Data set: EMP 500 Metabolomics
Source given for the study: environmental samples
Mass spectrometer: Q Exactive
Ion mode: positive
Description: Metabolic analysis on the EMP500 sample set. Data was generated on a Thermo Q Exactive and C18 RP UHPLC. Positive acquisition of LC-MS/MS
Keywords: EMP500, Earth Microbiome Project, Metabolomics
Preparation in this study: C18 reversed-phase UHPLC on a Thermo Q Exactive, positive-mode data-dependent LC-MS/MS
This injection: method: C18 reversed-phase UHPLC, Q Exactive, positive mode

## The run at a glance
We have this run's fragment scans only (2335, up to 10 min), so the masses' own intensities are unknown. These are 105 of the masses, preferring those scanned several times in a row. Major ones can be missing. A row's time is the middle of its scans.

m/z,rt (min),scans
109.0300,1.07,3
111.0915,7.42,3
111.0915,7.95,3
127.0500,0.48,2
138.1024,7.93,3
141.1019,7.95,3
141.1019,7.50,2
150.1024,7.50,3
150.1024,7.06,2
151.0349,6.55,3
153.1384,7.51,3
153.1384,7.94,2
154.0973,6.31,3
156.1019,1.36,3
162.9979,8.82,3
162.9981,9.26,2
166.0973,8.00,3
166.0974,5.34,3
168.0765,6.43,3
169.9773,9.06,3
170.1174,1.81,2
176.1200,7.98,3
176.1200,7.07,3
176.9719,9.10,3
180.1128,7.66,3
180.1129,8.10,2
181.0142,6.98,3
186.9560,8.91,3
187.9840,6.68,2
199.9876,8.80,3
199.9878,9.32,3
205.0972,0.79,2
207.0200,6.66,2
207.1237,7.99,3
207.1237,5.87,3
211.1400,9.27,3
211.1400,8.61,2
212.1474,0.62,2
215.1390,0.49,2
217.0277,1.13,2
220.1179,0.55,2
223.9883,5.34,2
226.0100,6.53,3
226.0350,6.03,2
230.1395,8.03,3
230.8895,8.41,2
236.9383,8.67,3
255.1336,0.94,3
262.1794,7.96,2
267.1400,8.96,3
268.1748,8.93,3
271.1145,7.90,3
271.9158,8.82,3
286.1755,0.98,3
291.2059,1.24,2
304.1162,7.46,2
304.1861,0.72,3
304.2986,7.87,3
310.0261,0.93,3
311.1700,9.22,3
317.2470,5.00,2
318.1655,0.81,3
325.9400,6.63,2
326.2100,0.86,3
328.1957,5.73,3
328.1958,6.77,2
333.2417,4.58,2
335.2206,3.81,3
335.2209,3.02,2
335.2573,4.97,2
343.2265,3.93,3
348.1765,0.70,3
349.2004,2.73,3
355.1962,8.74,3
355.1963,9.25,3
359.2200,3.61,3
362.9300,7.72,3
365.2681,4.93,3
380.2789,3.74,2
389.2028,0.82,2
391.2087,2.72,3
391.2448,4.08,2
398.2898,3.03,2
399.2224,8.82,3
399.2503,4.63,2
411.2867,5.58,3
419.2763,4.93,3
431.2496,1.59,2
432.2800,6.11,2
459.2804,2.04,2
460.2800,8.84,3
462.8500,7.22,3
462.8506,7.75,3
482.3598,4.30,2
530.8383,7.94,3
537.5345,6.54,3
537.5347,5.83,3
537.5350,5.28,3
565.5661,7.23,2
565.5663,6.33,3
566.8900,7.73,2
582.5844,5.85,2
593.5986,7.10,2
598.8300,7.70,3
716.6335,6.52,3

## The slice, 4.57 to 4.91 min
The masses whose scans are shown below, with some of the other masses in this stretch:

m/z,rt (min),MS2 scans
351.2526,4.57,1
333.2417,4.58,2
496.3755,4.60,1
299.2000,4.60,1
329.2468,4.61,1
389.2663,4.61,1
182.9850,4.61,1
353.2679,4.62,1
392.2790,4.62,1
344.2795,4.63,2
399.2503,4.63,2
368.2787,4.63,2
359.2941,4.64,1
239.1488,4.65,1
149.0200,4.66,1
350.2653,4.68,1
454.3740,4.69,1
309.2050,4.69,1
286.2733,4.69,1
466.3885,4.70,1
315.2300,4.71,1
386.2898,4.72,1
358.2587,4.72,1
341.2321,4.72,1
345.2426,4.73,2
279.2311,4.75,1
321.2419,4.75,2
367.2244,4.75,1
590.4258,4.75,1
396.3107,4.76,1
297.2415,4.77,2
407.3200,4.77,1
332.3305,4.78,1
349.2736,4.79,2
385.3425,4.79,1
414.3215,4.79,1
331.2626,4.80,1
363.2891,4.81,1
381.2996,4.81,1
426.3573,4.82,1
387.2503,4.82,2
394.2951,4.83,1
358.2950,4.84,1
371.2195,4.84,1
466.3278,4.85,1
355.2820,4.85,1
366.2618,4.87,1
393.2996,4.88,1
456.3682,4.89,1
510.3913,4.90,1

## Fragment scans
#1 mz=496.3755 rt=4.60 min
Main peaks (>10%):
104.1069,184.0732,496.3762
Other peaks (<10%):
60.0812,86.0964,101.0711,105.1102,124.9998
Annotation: Probably LPC O-17:0, C25H54NO6P, as [M+H]+.
Assigned peaks:
- 86.0964: C5H12N+
- 104.1069: C5H14NO+
- 124.9998: C2H6O4P+
- 184.0732: C5H15NO4P+
- 496.3762: C25H55NO6P+ (precursor)

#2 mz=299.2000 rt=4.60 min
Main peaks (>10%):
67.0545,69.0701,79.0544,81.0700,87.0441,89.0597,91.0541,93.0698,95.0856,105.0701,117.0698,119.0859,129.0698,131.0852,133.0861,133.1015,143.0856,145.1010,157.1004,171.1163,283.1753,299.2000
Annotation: Ion formula C20H27O2+; adduct and structure open.
Assigned peaks:
- 67.0545: C5H7+
- 69.0701: C5H9+
- 79.0544: C6H7+
- 81.0700: C6H9+
- 87.0441: C4H7O2+
- 91.0541: C7H7+
- 93.0698: C7H9+
- 95.0856: C7H11+
- 105.0701: C8H9+ (loss of C12H18O2)
- 117.0698: C9H9+ (loss of C11H18O2)
- 119.0859: C9H11+ (loss of C11H16O2)
- 129.0698: C10H9+ (loss of C10H18O2)
- 131.0852: C10H11+ (loss of C10H16O2)
- 133.1015: C10H13+ (loss of C10H14O2)
- 143.0856: C11H11+ (loss of C9H16O2)
- 145.1010: C11H13+ (loss of C9H14O2)
- 157.1004: C12H13+ (loss of C8H14O2)
- 171.1163: C13H15+ (loss of C7H12O2)
- 299.2000: C20H27O2+ (precursor)

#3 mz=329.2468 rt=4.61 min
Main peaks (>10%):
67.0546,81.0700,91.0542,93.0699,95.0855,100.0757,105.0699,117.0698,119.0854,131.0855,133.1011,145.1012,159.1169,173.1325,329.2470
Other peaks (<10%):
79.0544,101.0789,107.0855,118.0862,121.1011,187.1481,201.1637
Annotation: Ion formula C22H33O2+; adduct and structure open.
Assigned peaks:
- 67.0546: C5H7+
- 79.0544: C6H7+
- 81.0700: C6H9+
- 91.0542: C7H7+
- 93.0699: C7H9+
- 95.0855: C7H11+
- 105.0699: C8H9+
- 107.0855: C8H11+
- 117.0698: C9H9+
- 119.0854: C9H11+
- 121.1011: C9H13+
- 131.0855: C10H11+ (loss of C12H22O2)
- 133.1011: C10H13+ (loss of C12H20O2)
- 145.1012: C11H13+ (loss of C11H20O2)
- 159.1169: C12H15+ (loss of C10H18O2)
- 173.1325: C13H17+ (loss of C9H16O2)
- 187.1481: C14H19+ (loss of C8H14O2)
- 201.1637: C15H21+ (loss of C7H12O2)
- 329.2470: C22H33O2+ (precursor)

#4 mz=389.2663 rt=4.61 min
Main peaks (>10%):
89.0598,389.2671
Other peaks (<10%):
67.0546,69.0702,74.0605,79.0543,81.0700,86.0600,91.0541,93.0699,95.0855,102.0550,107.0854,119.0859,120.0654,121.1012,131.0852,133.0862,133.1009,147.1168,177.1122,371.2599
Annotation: Best ion formula, uncertain: C24H37O4+. A better scan would help confirm this.
Assigned peaks:
- 67.0546: C5H7+
- 69.0702: C5H9+
- 79.0543: C6H7+
- 81.0700: C6H9+
- 91.0541: C7H7+
- 93.0699: C7H9+
- 95.0855: C7H11+
- 107.0854: C8H11+
- 119.0859: C9H11+
- 121.1012: C9H13+
- 131.0852: C10H11+
- 133.1009: C10H13+
- 147.1168: C11H15+
- 389.2671: C24H37O4+ (precursor)

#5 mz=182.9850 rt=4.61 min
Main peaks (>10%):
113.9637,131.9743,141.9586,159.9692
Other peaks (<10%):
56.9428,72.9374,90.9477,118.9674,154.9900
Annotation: Reads as inorganic or metal-containing ion.

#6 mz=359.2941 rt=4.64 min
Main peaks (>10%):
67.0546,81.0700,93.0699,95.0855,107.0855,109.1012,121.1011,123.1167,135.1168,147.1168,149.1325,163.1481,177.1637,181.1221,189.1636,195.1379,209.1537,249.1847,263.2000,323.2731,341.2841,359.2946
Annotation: Ion formula C24H39O2+; adduct and structure open. Class: Steroids and steroid derivatives.
Assigned peaks:
- 67.0546: C5H7+
- 81.0700: C6H9+
- 93.0699: C7H9+
- 95.0855: C7H11+
- 107.0855: C8H11+
- 109.1012: C8H13+
- 121.1011: C9H13+
- 123.1167: C9H15+
- 135.1168: C10H15+
- 147.1168: C11H15+
- 149.1325: C11H17+
- 163.1481: C12H19+ (loss of C12H20O2)
- 177.1637: C13H21+ (loss of C11H18O2)
- 181.1221: C11H17O2+ (loss of C13H22)
- 189.1636: C14H21+ (loss of C10H18O2)
- 195.1379: C12H19O2+ (loss of C12H20)
- 209.1537: C13H21O2+ (loss of C11H18)
- 249.1847: C16H25O2+ (loss of C8H14)
- 263.2000: C17H27O2+ (loss of C7H12)
- 323.2731: C24H35+ (loss of 2 H2O)
- 341.2841: C24H37O+ (loss of H2O)
- 359.2946: C24H39O2+ (precursor)

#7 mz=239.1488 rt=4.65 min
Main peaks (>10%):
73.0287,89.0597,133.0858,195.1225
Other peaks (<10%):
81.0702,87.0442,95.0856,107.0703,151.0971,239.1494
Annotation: Likely pentaethylene glycol, OCCOCCOCCOCCOCCO (C10H22O6, [M+H]+). Class: Organooxygen compounds.
Assigned peaks:
- 73.0287: C3H5O2+
- 87.0442: C4H7O2+
- 89.0597: C4H9O2+ (loss of C6H14O4)
- 133.0858: C6H13O3+ (loss of C4H10O3)
- 195.1225: C8H19O5+ (loss of C2H4O)
- 239.1494: C10H23O6+ (precursor)
Ranked candidates for C10H22O6 [M+H]+:
- pentaethylene glycol, OCCOCCOCCOCCOCCO 0.88
- none of these 0.12

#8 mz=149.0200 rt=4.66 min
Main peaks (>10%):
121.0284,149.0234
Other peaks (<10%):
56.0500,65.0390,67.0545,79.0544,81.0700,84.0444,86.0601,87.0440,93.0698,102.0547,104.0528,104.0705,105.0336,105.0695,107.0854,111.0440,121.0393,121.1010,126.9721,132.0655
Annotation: Low-mass fragments fit 65.0390 C5H5+.

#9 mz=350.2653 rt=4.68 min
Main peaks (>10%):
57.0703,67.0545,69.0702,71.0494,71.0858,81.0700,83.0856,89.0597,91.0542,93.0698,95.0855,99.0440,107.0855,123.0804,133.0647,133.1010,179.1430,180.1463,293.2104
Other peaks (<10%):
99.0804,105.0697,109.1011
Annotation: Low-mass fragments fit 133.1010 C10H13+, 123.0804 C8H11O+, 109.1011 C8H13+, 107.0855 C8H11+, 105.0697 C8H9+, 99.0804 C6H11O+, 99.0440 C5H7O2+, 95.0855 C7H11+, 93.0698 C7H9+, 91.0542 C7H7+, 89.0597 C4H9O2+, 83.0856 C6H11+, 81.0700 C6H9+, 71.0858 C5H11+, 71.0494 C4H7O+, 69.0702 C5H9+, 67.0545 C5H7+, 57.0703 C4H9+. Possible markers: 89.0597 (polyethylene glycol unit).

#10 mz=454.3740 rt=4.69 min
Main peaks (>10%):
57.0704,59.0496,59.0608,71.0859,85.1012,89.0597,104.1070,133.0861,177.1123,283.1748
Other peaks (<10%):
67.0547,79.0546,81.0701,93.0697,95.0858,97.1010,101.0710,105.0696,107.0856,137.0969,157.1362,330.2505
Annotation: [M+NH4]+ of C23H48O7; a weak lead is CCCCCCCCCCCOCCOCCOCCOCCOCCOCCO or something close to it. Class: Organooxygen compounds.
Assigned peaks:
- 57.0704: C4H9+
- 59.0496: C3H7O+
- 67.0547: C5H7+
- 71.0859: C5H11+
- 79.0546: C6H7+
- 81.0701: C6H9+
- 85.1012: C6H13+
- 89.0597: C4H9O2+
- 93.0697: C7H9+
- 95.0858: C7H11+
- 97.1010: C7H13+
- 105.0696: C8H9+
- 107.0856: C8H11+
- 133.0861: C6H13O3+
- 137.0969: C9H13O+
- 177.1123: C8H17O4+
- 283.1748: C12H27O7+ (loss of C11H25N)

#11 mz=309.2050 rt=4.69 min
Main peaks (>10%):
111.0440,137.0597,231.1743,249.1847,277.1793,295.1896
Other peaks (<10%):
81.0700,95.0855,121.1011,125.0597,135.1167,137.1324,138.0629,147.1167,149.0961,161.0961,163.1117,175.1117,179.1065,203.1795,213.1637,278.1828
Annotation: Ion C18H29O4+, likely [M+H]+ of C18H28O4; structure open.
Assigned peaks:
- 81.0700: C6H9+
- 95.0855: C7H11+
- 111.0440: C6H7O2+ (loss of C12H22O2)
- 135.1167: C10H15+ (loss of C8H14O4)
- 137.0597: C8H9O2+ (loss of C10H20O2)
- 147.1167: C11H15+ (loss of C7H14O4)
- 161.0961: C11H13O+ (loss of C7H16O3)
- 175.1117: C12H15O+ (loss of C6H14O3)
- 203.1795: C15H23+ (loss of C3H6O4)
- 231.1743: C16H23O+ (loss of C2H6O3)
- 249.1847: C16H25O2+ (loss of C2H4O2)
- 277.1793: C17H25O3+ (loss of CH4O)
- 295.1896: C17H27O4+ (loss of CH2)

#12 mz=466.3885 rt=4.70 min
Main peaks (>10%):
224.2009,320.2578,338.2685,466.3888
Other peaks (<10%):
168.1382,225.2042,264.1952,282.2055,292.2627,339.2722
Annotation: Best ion formula, uncertain: C28H52NO4+.
Assigned peaks:
- 168.1382: C10H18NO+
- 224.2009: C14H26NO+
- 320.2578: C20H34NO2+ (loss of C8H18O2)
- 338.2685: C20H36NO3+ (loss of C8H16O)
- 466.3888: C28H52NO4+ (precursor)

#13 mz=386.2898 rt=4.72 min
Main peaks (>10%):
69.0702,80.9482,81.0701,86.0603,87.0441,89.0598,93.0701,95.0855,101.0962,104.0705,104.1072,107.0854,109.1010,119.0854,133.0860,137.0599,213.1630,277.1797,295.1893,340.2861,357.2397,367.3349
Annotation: Ion C21H40NO5+, likely [M+H]+ of C21H39NO5; structure open.
Assigned peaks:
- 69.0702: C5H9+
- 81.0701: C6H9+
- 86.0603: C4H8NO+
- 87.0441: C4H7O2+
- 93.0701: C7H9+
- 95.0855: C7H11+
- 101.0962: C6H13O+
- 104.0705: C4H10NO2+
- 104.1072: C5H14NO+
- 107.0854: C8H11+
- 109.1010: C8H13+
- 119.0854: C9H11+
- 137.0599: C8H9O2+
- 340.2861: C20H38NO3+ (loss of CH2O2)
Ranked candidates:
- O=C(O)CCCCCCCCCCCCCCCC(=O)NCCCC(=O)O as [M+H]+ (in silico) 0.15
- Carboprost, CCCCCC(C)(O)C=CC1C(O)CC(O)C1CC=CCCCC(=O)O as [M+NH4]+ 0.07
- none of these 0.78

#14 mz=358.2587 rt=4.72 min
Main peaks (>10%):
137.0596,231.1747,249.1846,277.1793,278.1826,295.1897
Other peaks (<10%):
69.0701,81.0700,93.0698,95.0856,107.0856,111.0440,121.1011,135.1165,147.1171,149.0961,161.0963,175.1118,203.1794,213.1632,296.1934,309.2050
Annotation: Ion C19H36NO5+, likely [M+NH4]+ of C19H32O5; structure open.
Assigned peaks:
- 81.0700: C6H9+
- 93.0698: C7H9+
- 95.0856: C7H11+
- 111.0440: C6H7O2+
- 121.1011: C9H13+
- 135.1165: C10H15+
- 137.0596: C8H9O2+
- 231.1747: C16H23O+
- 249.1846: C16H25O2+
- 277.1793: C17H25O3+
- 295.1897: C17H27O4+
- 309.2050: C18H29O4+
Ranked candidates for C19H32O5 [M+NH4]+:
- COC(=O)CCCCCCCCCCC1(OC)OC(=O)C(C)=C1C 0.46
- COC1(OC)CC(=O)C(CCCCCCCCCCO)=C(C)C1=O 0.04
- none of these 0.50

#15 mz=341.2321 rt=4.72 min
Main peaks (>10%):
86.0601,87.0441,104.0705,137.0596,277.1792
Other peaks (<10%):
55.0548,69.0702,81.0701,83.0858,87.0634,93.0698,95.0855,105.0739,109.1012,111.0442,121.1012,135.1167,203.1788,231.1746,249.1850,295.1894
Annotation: Elutes with scan 14, and together they fit one molecule, C19H32O5, as [M+NH4]+ there and [M+H]+ here. So this ion is probably C19H33O5+.

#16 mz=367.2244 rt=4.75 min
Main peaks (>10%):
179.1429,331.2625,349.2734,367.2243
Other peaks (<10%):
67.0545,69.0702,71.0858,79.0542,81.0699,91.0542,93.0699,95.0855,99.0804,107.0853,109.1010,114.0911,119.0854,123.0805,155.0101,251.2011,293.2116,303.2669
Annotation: Low-mass fragments fit 123.0805 C8H11O+, 119.0854 C9H11+, 109.1010 C8H13+, 107.0853 C8H11+, 99.0804 C6H11O+, 95.0855 C7H11+, 93.0699 C7H9+, 91.0542 C7H7+, 81.0699 C6H9+, 79.0542 C6H7+, 71.0858 C5H11+, 69.0702 C5H9+, 67.0545 C5H7+.

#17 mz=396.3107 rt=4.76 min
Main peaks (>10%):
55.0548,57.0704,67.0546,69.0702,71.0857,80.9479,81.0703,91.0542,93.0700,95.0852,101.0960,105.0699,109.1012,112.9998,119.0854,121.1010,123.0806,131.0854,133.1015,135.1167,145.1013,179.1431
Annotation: Ion C23H42NO4+, likely [M+NH4]+ of C23H38O4; structure open.
Assigned peaks:
- 55.0548: C4H7+
- 57.0704: C4H9+
- 67.0546: C5H7+
- 69.0702: C5H9+
- 71.0857: C5H11+
- 81.0703: C6H9+
- 91.0542: C7H7+
- 93.0700: C7H9+
- 95.0852: C7H11+
- 101.0960: C6H13O+
- 105.0699: C8H9+
- 109.1012: C8H13+
- 119.0854: C9H11+
- 121.1010: C9H13+
- 123.0806: C8H11O+
- 131.0854: C10H11+
- 133.1015: C10H13+
- 135.1167: C10H15+
- 145.1013: C11H13+
- 179.1431: C12H19O+

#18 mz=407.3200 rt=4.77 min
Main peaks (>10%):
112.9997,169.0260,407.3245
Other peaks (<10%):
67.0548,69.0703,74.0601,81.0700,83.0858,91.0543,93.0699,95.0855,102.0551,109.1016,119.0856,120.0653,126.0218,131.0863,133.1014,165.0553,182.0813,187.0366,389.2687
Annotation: Low-mass fragments fit 133.1014 C10H13+, 131.0863 C10H11+, 120.0653 C4H10NO3+, 119.0856 C9H11+, 109.1016 C8H13+, 102.0551 C4H8NO2+, 95.0855 C7H11+, 93.0699 C7H9+, 91.0543 C7H7+, 83.0858 C6H11+, 81.0700 C6H9+, 74.0601 C3H8NO+, 69.0703 C5H9+, 67.0548 C5H7+.

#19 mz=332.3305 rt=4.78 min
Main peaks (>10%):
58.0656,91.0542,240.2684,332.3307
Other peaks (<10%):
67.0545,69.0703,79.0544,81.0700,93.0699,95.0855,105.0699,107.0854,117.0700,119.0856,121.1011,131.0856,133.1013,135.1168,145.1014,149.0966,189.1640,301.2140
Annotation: [M]+ of C23H42N; probably Benzyl-dimethyl-tetradecylammonium, CCCCCCCCCCCCCC[N+](C)(C)Cc1ccccc1 or a near isomer.
Assigned peaks:
- 58.0656: C3H8N+
- 67.0545: C5H7+
- 69.0703: C5H9+
- 79.0544: C6H7+
- 81.0700: C6H9+
- 91.0542: C7H7+
- 93.0699: C7H9+
- 95.0855: C7H11+
- 105.0699: C8H9+
- 107.0854: C8H11+
- 117.0700: C9H9+
- 119.0856: C9H11+
- 121.1011: C9H13+
- 131.0856: C10H11+
- 133.1013: C10H13+ (loss of C13H29N)
- 135.1168: C10H15+ (loss of C13H27N)
- 145.1014: C11H13+
- 189.1640: C14H21+ (loss of C9H21N)
- 240.2684: C16H34N+ (loss of C7H8)
- 332.3307: C23H42N+ (precursor)

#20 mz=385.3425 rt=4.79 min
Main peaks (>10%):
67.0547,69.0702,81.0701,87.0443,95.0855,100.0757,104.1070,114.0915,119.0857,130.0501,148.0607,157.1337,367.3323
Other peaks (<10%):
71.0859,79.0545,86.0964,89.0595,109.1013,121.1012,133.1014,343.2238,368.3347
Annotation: Ion C22H45N2O3+, likely [M+H]+ of C22H44N2O3; structure open. Class: Carboxylic acids and derivatives. A better scan would help confirm this.
Assigned peaks:
- 67.0547: C5H7+
- 69.0702: C5H9+
- 71.0859: C5H11+
- 79.0545: C6H7+
- 81.0701: C6H9+
- 86.0964: C5H12N+
- 87.0443: C4H7O2+
- 95.0855: C7H11+
- 100.0757: C5H10NO+
- 104.1070: C5H14NO+
- 109.1013: C8H13+
- 114.0915: C6H12NO+
- 119.0857: C9H11+
- 121.1012: C9H13+
- 130.0501: C5H8NO3+
- 133.1014: C10H13+
- 157.1337: C8H17N2O+
- 367.3323: C22H43N2O2+ (loss of H2O)

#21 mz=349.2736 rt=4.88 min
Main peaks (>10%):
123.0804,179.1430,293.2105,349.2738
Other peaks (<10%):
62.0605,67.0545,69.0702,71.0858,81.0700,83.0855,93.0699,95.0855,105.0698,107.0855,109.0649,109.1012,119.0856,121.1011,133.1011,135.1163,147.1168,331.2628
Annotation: Ion C22H37O3+, likely [M+H]+ of C22H36O3; structure open.
Assigned peaks:
- 67.0545: C5H7+
- 69.0702: C5H9+
- 71.0858: C5H11+
- 81.0700: C6H9+
- 83.0855: C6H11+
- 93.0699: C7H9+
- 95.0855: C7H11+
- 105.0698: C8H9+
- 107.0855: C8H11+
- 109.0649: C7H9O+
- 109.1012: C8H13+
- 119.0856: C9H11+
- 121.1011: C9H13+
- 123.0804: C8H11O+
- 133.1011: C10H13+
- 135.1163: C10H15+
- 147.1168: C11H15+
- 179.1430: C12H19O+ (loss of C10H18O2)
- 293.2105: C18H29O3+ (loss of C4H8)
- 331.2628: C22H35O2+ (loss of H2O)
- 349.2738: C22H37O3+ (precursor)
Ranked candidates for C22H36O3 [M+H]+:
- 12,15-Epoxy-13,14-dimethyleicosa-10,12,14-trienoic acid, CCCCCc1oc(C=CCCCCCCCCC(=O)O)c(C)c1C 0.43
- methyl 8-(5-hexyl-4-prop-2-enylfuran-2-yl)octanoate, C=CCc1cc(CCCCCCCC(=O)OC)oc1CCCCCC 0.07
- methyl 8-(5-hexyl-3-prop-2-enylfuran-2-yl)octanoate, C=CCc1cc(CCCCCC)oc1CCCCCCCC(=O)OC 0.06
- none of these 0.44

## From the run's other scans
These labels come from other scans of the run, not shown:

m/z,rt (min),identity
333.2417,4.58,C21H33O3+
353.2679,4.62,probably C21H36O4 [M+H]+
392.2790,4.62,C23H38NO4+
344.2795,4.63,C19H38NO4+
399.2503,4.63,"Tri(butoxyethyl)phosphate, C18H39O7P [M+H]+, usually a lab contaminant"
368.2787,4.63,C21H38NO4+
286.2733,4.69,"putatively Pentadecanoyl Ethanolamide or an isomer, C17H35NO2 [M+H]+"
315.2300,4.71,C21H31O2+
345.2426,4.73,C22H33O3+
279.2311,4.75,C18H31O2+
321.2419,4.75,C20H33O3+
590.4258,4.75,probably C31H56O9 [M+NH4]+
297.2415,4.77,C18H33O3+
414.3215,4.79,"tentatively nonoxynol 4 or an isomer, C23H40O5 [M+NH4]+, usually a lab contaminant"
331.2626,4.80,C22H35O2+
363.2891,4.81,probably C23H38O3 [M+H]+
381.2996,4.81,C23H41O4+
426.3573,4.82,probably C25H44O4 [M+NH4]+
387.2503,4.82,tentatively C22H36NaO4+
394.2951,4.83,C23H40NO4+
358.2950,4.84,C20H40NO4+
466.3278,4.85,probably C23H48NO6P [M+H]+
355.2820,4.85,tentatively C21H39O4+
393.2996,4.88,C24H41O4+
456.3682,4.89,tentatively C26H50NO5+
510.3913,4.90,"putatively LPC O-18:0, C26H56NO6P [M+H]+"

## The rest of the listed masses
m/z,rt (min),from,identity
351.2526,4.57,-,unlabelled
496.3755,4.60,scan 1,"likely LPC O-17:0, C25H54NO6P [M+H]+"
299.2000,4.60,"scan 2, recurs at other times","C20H27O2+ (perhaps background, or a peak's tail)"
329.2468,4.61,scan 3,C22H33O2+
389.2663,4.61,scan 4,tentatively C24H37O4+
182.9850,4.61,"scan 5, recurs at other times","probably an inorganic or metal-containing ion (perhaps background, or a peak's tail)"
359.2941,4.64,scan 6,C24H39O2+
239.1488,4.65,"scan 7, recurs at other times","likely pentaethylene glycol, C10H22O6 [M+H]+, usually a lab contaminant (perhaps background, or a peak's tail)"
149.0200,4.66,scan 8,unlabelled
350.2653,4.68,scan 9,unlabelled
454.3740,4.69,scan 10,"tentatively CCCCCCCCCCCOCCOCCOCCOCCOCCOCCO or an isomer, C23H48O7 [M+NH4]+, usually a lab contaminant"
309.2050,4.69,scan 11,probably C18H28O4 [M+H]+
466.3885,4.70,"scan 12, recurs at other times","tentatively C28H52NO4+ (perhaps background, or a peak's tail)"
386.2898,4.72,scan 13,probably C21H39NO5 [M+H]+
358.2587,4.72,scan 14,probably C19H32O5 [M+NH4]+
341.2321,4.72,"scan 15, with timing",probably [M+H]+ of the molecule that gives 358.2587 (C19H32O5)
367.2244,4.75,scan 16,unlabelled
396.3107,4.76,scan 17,probably C23H38O4 [M+NH4]+
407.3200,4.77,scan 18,unlabelled
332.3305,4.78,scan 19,"likely Benzyl-dimethyl-tetradecylammonium or an isomer, C23H42N [M]+, usually a lab contaminant"
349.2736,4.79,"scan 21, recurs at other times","probably C22H36O3 [M+H]+ (perhaps background, or a peak's tail)"
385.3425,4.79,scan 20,probably C22H44N2O3 [M+H]+
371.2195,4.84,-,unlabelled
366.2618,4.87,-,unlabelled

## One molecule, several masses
- At 4.72 min, 2 masses probably come from one molecule, C19H32O5: 358.2587 [M+NH4]+ and 341.2321 [M+H]+.